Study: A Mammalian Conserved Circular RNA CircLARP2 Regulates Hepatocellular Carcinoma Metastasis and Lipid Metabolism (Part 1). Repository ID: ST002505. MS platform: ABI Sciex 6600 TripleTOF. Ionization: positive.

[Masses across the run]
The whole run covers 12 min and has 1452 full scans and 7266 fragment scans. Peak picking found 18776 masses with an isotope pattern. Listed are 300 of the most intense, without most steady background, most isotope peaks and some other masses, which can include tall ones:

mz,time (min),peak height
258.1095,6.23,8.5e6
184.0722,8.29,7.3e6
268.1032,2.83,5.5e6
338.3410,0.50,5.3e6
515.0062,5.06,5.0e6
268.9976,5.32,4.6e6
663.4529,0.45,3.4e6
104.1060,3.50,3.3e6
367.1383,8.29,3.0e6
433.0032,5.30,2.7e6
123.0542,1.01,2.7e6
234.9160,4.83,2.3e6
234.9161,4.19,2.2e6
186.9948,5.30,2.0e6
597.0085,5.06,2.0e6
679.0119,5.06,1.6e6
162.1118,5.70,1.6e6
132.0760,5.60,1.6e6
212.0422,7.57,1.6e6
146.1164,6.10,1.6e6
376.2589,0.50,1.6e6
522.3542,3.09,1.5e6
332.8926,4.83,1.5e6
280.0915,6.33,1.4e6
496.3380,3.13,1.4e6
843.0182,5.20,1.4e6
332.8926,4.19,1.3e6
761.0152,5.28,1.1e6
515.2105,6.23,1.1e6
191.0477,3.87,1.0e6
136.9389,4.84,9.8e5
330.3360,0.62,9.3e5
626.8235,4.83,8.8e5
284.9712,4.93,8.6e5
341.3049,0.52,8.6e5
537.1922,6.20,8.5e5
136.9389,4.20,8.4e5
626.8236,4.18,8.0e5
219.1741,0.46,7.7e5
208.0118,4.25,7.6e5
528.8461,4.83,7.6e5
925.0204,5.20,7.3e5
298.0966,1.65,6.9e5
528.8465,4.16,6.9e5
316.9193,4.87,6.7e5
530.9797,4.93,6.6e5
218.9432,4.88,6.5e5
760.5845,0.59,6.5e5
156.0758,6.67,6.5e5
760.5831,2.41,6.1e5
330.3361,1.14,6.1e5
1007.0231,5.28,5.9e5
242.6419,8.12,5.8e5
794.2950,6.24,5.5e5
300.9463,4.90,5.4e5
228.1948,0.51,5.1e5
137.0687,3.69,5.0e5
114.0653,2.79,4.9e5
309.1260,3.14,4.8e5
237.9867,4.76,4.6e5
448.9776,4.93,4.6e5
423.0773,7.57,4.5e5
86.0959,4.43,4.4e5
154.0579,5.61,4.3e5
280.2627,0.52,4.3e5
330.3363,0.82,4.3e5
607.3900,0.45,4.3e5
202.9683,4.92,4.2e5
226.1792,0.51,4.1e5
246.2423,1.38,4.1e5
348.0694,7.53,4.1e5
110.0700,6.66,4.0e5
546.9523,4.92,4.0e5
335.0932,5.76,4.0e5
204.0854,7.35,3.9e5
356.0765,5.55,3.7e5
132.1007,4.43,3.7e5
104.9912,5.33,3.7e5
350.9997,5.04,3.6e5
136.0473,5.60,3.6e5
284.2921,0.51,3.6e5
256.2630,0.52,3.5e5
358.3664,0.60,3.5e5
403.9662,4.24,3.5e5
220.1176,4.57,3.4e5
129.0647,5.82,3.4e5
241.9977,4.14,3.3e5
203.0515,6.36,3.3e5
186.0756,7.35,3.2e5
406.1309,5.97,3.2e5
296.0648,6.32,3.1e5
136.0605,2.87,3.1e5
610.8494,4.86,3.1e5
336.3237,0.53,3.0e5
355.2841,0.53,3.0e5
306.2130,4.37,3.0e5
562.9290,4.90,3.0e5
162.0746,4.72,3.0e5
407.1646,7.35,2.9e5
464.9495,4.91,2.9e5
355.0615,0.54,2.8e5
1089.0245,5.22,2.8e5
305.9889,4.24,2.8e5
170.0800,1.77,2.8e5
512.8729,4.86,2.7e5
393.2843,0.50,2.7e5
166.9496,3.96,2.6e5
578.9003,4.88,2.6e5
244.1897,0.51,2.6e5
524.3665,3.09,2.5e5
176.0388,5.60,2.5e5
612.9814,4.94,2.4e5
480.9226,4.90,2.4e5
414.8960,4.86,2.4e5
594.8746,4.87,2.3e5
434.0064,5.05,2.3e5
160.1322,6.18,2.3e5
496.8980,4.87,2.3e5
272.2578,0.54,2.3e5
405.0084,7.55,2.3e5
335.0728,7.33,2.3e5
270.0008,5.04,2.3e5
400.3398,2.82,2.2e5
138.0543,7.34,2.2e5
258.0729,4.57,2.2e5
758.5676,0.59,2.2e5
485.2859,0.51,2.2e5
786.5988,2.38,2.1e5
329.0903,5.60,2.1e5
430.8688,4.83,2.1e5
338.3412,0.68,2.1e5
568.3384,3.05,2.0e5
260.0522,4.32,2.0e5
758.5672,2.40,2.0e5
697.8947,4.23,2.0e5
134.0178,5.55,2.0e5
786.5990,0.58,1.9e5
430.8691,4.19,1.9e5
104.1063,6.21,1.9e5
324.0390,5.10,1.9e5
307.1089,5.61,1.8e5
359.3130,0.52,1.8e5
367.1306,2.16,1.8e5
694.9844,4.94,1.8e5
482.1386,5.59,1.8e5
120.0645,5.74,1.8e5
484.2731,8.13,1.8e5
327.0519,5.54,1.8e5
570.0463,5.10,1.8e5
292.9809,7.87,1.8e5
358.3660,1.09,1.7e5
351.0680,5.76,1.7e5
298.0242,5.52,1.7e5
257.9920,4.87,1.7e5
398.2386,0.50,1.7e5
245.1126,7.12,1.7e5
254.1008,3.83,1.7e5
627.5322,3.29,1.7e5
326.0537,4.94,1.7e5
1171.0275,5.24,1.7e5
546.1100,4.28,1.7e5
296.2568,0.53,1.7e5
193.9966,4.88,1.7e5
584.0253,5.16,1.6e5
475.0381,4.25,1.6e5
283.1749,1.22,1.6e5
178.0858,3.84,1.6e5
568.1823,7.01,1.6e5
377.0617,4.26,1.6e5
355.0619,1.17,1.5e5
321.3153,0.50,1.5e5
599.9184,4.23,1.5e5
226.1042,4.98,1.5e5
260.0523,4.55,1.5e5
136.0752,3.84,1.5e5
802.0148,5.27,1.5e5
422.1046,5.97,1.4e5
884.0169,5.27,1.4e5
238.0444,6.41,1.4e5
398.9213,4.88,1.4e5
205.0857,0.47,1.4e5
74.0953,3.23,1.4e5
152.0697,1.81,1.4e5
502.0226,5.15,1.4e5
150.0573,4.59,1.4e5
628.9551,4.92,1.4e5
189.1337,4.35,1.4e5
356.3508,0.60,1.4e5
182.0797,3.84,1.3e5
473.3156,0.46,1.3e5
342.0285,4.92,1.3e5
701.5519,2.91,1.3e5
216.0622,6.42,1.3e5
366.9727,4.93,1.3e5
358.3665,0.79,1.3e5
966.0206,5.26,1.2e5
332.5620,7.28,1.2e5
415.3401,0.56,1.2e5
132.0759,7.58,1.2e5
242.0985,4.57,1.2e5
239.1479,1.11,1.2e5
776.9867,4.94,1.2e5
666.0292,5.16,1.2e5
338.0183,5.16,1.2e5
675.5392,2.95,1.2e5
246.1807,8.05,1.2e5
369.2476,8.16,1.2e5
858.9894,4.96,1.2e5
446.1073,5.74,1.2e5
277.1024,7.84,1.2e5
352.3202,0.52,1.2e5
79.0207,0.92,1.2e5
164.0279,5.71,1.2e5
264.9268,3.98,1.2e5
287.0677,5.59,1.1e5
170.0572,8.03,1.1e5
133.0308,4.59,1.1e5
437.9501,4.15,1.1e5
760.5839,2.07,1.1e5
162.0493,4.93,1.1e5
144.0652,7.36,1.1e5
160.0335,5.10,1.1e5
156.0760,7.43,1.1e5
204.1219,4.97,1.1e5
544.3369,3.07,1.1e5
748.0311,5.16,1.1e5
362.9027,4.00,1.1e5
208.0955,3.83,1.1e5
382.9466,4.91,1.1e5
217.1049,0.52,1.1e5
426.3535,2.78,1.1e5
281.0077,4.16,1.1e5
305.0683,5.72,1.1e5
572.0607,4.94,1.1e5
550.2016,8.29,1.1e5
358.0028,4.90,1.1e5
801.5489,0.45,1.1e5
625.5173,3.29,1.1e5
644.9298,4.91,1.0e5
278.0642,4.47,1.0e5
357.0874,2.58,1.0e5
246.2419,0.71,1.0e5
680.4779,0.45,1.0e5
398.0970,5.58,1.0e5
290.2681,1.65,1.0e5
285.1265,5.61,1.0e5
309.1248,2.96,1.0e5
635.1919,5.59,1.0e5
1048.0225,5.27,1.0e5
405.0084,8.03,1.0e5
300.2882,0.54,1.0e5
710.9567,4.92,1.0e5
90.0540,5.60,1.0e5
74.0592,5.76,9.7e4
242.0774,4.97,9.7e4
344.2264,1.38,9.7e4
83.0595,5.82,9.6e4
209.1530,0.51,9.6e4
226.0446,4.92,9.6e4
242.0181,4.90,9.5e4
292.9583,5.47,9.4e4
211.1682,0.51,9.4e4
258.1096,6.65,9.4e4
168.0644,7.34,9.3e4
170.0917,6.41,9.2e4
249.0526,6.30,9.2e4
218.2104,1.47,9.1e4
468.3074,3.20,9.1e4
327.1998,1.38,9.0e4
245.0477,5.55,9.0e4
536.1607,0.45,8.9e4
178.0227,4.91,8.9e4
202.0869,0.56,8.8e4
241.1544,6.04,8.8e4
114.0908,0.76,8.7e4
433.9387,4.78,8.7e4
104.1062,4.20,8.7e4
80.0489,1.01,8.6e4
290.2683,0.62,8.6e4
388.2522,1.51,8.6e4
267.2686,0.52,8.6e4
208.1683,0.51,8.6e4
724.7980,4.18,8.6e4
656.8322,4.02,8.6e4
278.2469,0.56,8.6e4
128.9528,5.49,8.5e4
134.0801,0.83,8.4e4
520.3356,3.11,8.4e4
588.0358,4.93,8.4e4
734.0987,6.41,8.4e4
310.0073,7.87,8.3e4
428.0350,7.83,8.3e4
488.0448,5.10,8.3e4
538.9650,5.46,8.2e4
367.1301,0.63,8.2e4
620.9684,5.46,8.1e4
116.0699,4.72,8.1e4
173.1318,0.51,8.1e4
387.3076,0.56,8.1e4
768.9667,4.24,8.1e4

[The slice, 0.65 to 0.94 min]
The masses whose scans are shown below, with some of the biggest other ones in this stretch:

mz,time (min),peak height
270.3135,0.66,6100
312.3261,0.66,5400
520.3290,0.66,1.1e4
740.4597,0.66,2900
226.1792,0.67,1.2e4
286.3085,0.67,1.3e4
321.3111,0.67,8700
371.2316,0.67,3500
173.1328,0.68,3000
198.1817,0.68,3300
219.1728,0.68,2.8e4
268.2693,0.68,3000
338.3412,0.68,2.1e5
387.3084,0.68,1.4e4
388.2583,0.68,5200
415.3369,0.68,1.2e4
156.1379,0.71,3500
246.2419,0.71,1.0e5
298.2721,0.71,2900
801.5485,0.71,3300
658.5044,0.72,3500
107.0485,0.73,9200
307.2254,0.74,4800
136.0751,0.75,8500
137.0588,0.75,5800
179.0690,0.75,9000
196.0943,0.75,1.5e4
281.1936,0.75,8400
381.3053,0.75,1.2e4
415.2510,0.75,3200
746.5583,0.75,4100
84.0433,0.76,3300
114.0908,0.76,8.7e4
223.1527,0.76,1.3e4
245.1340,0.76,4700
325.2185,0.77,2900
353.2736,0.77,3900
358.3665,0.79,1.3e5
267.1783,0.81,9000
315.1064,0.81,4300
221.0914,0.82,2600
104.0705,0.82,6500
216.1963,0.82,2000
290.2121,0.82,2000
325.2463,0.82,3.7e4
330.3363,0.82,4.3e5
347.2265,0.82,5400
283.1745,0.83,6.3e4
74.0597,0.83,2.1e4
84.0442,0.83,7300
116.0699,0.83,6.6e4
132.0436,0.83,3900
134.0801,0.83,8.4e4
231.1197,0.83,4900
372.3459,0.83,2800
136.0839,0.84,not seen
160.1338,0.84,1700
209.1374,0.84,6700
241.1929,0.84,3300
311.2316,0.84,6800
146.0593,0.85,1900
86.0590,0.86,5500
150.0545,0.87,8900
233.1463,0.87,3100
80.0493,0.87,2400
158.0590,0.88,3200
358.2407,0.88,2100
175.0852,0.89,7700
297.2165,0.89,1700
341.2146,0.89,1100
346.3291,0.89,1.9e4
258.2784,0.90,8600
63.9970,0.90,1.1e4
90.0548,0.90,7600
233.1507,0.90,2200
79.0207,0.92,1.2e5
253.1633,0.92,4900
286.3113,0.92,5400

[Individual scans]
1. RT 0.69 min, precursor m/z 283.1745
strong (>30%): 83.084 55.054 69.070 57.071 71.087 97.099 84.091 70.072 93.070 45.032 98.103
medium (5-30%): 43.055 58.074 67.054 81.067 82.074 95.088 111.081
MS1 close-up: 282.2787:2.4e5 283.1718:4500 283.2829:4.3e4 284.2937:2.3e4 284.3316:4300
Best ion formula, uncertain: C12H27O7+. Another ion of the same compound would help confirm this. Some main peaks are unassigned, so the spectrum may be mixed. The spectrum may be mixed.

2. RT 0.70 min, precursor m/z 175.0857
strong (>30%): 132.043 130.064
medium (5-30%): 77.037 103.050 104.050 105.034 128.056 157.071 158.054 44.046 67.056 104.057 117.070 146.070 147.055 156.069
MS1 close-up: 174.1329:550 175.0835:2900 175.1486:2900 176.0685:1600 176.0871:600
Losses from the precursor: CH3NO to 130.064. Ion C10H11N2O+, likely [M+H]+ of C10H10N2O; structure open. The spectrum may be mixed.

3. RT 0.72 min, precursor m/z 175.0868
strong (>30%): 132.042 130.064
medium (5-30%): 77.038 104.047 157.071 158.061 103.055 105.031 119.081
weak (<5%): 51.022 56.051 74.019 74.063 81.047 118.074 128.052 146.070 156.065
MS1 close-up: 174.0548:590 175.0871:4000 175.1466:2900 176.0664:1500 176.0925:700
Ion C10H11N2O+, likely [M+H]+ of C10H10N2O; structure open. Some main peaks are unassigned, so the spectrum may be mixed. The spectrum may be mixed.

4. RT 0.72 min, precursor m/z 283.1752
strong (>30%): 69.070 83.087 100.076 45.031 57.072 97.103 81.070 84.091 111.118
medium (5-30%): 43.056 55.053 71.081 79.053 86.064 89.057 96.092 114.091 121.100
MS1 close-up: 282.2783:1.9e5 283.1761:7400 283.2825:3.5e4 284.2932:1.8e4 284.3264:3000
Ion formula C12H27O7+; adduct and structure open. This scan alone may not settle the call. Some main peaks are unassigned, so the spectrum may be mixed. The spectrum may be mixed.

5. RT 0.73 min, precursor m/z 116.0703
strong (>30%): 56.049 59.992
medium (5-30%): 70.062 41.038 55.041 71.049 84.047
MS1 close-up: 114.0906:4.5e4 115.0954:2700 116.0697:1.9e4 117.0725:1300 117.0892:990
Losses from the precursor: C2H4O2 to 56.049. Ion C5H10NO2+, likely [M+H]+ of C5H9NO2; structure open. (p = 0.72)

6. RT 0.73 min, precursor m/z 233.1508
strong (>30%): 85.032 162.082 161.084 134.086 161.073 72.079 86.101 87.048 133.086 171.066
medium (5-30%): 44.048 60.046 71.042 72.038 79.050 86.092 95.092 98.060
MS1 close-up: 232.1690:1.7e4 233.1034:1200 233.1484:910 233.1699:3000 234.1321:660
Formula: undetermined. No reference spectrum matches. The spectrum may be mixed.

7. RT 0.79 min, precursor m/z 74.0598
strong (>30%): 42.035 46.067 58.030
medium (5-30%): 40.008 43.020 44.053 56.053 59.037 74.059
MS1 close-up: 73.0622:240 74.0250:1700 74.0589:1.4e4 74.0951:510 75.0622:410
Ion formula C3H8NO+; adduct and structure open. This scan alone may not settle the call. Some main peaks are unassigned, so the spectrum may be mixed.

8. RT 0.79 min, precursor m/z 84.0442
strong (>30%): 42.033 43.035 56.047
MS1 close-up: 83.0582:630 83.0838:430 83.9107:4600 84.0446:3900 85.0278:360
Losses from the precursor: C2H2O to 42.033. Ion formula C4H6NO+; adduct and structure open. May be an in-source fragment. (p = 0.92) The spectrum may be mixed.

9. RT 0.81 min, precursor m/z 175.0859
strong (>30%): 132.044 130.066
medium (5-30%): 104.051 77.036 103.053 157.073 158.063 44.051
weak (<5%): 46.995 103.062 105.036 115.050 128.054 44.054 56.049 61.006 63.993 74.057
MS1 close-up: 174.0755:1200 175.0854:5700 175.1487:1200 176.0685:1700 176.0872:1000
Losses from the precursor: CH3NO to 130.066. Ion C10H11N2O+, likely [M+H]+ of C10H10N2O; structure open. This scan alone may not settle the call. (p = 0.84)

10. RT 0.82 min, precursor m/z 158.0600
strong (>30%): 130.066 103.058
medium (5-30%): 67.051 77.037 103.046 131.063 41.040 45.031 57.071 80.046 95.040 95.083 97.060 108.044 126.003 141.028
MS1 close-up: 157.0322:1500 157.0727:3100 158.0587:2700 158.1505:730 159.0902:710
Losses from the precursor: CO to 130.066. Ion formula C10H8NO+; adduct and structure open. This scan alone may not settle the call. Some main peaks are unassigned, so the spectrum may be mixed.

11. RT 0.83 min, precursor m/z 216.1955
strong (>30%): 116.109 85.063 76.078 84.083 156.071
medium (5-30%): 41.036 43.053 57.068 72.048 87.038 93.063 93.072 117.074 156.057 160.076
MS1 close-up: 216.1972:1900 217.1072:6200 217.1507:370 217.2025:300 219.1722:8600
Best ion formula, uncertain: C12H26NO2+. Some main peaks are unassigned, so the spectrum may be mixed.

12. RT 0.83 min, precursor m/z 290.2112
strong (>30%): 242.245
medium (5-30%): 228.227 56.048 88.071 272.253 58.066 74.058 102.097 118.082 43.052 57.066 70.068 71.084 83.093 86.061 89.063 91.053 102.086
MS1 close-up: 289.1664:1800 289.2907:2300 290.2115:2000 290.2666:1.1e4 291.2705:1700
Low-mass fragments fit 86.061 C4H8NO+, 58.066 C3H8N+, 56.048 C3H6N+. Formula: undetermined. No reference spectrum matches. The spectrum may be mixed.

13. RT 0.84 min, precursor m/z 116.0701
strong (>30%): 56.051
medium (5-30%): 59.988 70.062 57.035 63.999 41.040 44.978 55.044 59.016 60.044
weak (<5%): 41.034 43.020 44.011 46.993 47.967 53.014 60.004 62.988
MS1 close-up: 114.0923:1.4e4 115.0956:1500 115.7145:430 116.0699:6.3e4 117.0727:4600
Ion formula C5H10NO2+; adduct and structure open. Another ion of the same compound would help confirm this. Some main peaks are unassigned, so the spectrum may be mixed.

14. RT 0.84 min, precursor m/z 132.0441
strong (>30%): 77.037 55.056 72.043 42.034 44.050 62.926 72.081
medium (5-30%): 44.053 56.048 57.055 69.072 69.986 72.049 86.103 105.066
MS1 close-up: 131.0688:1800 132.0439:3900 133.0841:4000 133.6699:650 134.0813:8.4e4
Comes out with scan 9, which has this ion among its fragments, so it may be a piece broken off in the ion source. Without that clue: Ion formula C8H6NO+; adduct and structure open. May be an in-source fragment. Some main peaks are unassigned, so the spectrum may be mixed.

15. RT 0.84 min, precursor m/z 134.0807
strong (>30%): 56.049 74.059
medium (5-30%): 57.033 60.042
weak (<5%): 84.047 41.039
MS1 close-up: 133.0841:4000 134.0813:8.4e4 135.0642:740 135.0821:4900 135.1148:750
Peaks explained: 74.059 C3H8NO+, 57.033 C3H5O+, 56.049 C3H6N+. Ion C5H12NO3+, likely [M+H]+ of C5H11NO3; structure open. (p = 0.99). Class: Carboxylic acids and derivatives.
Structure candidates for C5H11NO3 [M+H]+, most likely first:
methyl (2S,3S)-2-amino-3-hydroxybutanoate, COC(=O)C(N)C(C)O 19%
N-(1,1-dihydroxypropan-2-yl)acetamide, CC(=O)NC(C)C(O)O 15%
none of these 66%

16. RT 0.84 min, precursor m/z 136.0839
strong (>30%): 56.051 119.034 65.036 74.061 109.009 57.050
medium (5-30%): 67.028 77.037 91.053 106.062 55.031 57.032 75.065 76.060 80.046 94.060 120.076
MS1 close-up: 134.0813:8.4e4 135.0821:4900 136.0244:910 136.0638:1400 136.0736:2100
Low-mass fragments fit 74.061 C3H8NO+. Formula: undetermined. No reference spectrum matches.

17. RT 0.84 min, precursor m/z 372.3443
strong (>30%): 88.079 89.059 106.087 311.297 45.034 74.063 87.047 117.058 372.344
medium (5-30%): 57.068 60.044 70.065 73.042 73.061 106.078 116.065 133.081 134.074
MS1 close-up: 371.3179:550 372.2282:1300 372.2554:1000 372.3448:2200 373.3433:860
Best ion formula, uncertain: C22H46NO3+. This scan alone may not settle the call. The spectrum may be mixed.

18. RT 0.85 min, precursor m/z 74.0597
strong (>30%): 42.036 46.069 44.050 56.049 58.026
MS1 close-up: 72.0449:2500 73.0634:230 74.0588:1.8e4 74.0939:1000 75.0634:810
Comes out with scan 15, whose fragments include this mass, so it may be a piece broken off in the ion source. From this scan alone: Losses from the precursor: H2O to 56.049, CH2O to 44.050. Ion formula C3H8NO+; adduct and structure open. This scan alone may not settle the call. Some main peaks are unassigned, so the spectrum may be mixed.

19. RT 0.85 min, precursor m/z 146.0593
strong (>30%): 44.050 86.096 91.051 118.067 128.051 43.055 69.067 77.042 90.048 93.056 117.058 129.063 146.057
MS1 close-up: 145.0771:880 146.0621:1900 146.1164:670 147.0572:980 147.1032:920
Ion formula C9H8NO+; adduct and structure open.

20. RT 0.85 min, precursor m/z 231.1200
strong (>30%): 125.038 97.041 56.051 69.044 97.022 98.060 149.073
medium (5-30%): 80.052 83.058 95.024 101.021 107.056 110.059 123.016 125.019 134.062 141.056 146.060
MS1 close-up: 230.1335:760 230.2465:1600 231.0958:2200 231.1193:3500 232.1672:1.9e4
Best ion formula, uncertain: C9H20NaO5+. Another ion of the same compound would help confirm this. Some main peaks are unassigned, so the spectrum may be mixed.

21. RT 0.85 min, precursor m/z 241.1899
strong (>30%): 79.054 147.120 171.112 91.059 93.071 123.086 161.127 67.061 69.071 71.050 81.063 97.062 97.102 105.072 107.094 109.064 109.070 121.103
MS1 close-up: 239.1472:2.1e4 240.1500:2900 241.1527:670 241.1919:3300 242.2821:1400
Low-mass fragments fit 97.102 C7H13+, 93.071 C7H9+, 79.054 C6H7+, 69.071 C5H9+. Candidate ion formulas, none certain: C13H25N2O2+ 0.30. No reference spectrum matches.

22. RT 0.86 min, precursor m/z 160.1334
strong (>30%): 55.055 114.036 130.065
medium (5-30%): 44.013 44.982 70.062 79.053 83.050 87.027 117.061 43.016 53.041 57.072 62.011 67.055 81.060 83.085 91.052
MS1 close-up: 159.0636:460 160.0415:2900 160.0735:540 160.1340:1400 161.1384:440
Low-mass fragments fit 83.085 C6H11+, 55.055 C4H7+. Formula: undetermined. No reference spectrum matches. The spectrum may be mixed.

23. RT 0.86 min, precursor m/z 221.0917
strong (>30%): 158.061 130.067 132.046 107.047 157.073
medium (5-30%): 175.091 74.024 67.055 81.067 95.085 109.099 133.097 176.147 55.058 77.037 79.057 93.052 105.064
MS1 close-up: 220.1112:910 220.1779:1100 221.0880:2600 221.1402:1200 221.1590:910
Low-mass fragments fit 74.024 C2H4NO2+, 67.055 C5H7+. Formula: undetermined. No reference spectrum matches.

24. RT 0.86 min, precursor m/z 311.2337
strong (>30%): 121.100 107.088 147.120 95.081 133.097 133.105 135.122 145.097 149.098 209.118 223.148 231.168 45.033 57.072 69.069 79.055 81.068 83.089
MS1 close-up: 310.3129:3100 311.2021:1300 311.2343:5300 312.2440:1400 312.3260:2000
Low-mass fragments fit 79.055 C6H7+, 69.069 C5H9+, 45.033 C2H5O+. Formula: undetermined. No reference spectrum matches.

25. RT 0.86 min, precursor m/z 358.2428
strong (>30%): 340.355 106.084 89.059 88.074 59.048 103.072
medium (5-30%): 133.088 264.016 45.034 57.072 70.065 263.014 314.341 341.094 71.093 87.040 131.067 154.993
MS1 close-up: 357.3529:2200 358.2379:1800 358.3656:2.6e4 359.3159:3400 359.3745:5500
Assigned product ions: 89.059 C4H9O2+, 59.048 C3H7O+, 45.034 C2H5O+. Best ion formula, uncertain: C15H36NO8+.

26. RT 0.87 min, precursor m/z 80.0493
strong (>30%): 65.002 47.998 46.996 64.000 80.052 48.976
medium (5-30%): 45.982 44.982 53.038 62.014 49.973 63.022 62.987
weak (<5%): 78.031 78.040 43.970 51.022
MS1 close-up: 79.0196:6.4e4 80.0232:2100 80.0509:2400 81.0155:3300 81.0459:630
Losses from the precursor: HCN to 53.038. Ion formula C5H6N+; adduct and structure open. May be an in-source fragment. Some main peaks are unassigned, so the spectrum may be mixed.

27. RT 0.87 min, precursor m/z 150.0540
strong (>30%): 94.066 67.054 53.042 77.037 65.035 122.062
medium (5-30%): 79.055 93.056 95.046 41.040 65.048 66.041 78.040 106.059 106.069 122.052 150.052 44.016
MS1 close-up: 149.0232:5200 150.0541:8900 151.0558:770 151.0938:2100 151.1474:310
Ion formula C8H8NO2+; adduct and structure open. This scan alone may not settle the call.

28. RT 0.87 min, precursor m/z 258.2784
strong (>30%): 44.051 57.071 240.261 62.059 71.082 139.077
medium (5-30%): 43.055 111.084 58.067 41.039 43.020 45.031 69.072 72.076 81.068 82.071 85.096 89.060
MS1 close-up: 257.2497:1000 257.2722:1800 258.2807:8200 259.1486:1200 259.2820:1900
Low-mass fragments fit 62.059 C2H8NO+, 57.071 C4H9+, 44.051 C2H6N+, 43.055 C3H7+, 41.039 C3H5+. Formula: undetermined. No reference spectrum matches.

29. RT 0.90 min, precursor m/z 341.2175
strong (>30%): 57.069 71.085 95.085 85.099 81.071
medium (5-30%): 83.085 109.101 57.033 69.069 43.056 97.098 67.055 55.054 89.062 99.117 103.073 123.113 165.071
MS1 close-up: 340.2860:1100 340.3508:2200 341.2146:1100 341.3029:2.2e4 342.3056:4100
Low-mass fragments fit 95.085 C7H11+, 83.085 C6H11+, 81.071 C6H9+, 71.085 C5H11+, 57.069 C4H9+. Candidate ion formulas, none certain: C15H33O8+ 0.30; C16H29N4O4+ 0.10. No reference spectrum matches. The spectrum may be mixed.

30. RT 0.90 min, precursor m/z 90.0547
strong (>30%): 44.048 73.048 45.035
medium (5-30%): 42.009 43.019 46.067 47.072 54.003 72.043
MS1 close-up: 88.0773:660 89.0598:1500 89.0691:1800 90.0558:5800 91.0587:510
Ion C3H8NO2+, likely [M+H]+ of C3H7NO2; structure open.

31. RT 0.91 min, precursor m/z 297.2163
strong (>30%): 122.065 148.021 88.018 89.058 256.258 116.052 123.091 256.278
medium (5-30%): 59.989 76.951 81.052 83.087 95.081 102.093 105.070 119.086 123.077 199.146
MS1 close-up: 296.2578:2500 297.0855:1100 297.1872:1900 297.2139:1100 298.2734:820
Low-mass fragments fit 119.086 C9H11+, 105.070 C8H9+, 102.093 C5H12NO+. Formula: undetermined. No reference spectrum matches. The spectrum may be mixed.

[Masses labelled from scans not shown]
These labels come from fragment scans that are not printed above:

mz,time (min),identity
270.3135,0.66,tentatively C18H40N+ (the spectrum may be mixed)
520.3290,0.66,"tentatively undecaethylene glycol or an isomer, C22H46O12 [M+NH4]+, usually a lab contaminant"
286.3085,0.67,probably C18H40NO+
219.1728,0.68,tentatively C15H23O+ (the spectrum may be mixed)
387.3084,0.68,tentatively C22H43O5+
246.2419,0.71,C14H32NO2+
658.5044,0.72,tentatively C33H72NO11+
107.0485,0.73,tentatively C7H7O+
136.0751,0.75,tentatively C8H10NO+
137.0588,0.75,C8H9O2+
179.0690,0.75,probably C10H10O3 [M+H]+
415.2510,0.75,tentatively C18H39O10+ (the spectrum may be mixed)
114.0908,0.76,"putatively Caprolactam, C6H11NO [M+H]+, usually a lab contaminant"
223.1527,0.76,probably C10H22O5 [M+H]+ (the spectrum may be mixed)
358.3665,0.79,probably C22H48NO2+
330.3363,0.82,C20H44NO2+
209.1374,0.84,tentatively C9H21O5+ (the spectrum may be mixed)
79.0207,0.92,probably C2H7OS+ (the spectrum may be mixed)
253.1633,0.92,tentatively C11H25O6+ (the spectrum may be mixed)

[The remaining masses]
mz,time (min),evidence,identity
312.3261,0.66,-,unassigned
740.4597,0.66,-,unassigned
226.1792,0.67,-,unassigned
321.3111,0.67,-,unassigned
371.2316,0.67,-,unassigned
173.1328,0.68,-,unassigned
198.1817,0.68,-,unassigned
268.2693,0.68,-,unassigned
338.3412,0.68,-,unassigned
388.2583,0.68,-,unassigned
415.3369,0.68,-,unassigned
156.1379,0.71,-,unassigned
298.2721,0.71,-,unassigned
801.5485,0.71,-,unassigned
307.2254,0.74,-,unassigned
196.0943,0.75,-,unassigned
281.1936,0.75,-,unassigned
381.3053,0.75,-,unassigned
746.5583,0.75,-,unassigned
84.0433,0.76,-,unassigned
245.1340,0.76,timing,probably [M+Na]+ of the molecule that gives 223.1527 (C10H22O5)
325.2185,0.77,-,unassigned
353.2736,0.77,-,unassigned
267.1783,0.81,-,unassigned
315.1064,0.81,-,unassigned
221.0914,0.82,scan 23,unassigned
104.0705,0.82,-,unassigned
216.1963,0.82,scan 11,tentatively C12H26NO2+ (the spectrum may be mixed)
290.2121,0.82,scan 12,unassigned
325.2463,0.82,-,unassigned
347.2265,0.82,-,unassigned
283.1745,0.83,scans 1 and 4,tentatively C12H27O7+ (the spectrum may be mixed)
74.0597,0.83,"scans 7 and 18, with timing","C3H8NO+, probably an in-source fragment of the molecule that gives 134.0801 (C5H11NO3)"
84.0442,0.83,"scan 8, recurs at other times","probably C4H6NO+ (the spectrum may be mixed) (perhaps background, or a peak's tail)"
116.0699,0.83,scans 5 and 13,probably C5H9NO2 [M+H]+
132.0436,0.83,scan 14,probably C8H6NO+ (the spectrum may be mixed)
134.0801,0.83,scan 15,probably C5H11NO3 [M+H]+
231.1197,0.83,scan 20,tentatively C9H20NaO5+ (the spectrum may be mixed)
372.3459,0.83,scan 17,tentatively C22H46NO3+ (the spectrum may be mixed)
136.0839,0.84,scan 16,unassigned
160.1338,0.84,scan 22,unassigned
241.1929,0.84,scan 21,unassigned
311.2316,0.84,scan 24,unassigned
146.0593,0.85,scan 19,probably C9H8NO+
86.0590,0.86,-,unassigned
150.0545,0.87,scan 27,probably C8H8NO2+
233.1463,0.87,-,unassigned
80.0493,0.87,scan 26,probably C5H6N+ (the spectrum may be mixed)
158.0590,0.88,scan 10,probably C10H8NO+ (the spectrum may be mixed)
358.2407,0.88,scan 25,tentatively C15H36NO8+
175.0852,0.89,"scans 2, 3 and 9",probably C10H10N2O [M+H]+ (the spectrum may be mixed)
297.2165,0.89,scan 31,unassigned
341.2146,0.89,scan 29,unassigned
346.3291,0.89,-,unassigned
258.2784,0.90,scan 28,unassigned
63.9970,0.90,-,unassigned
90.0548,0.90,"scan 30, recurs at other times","probably C3H7NO2 [M+H]+ (perhaps background, or a peak's tail)"
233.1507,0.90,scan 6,unassigned
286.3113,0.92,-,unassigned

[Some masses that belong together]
- At 0.76 min, 2 masses probably come from one molecule, C10H22O5: 223.1527 [M+H]+ and 245.1340 [M+Na]+.
- At 0.83 min, 2 masses probably come from one molecule, C5H11NO3: 134.0801 [M+H]+ and 74.0597 fragment.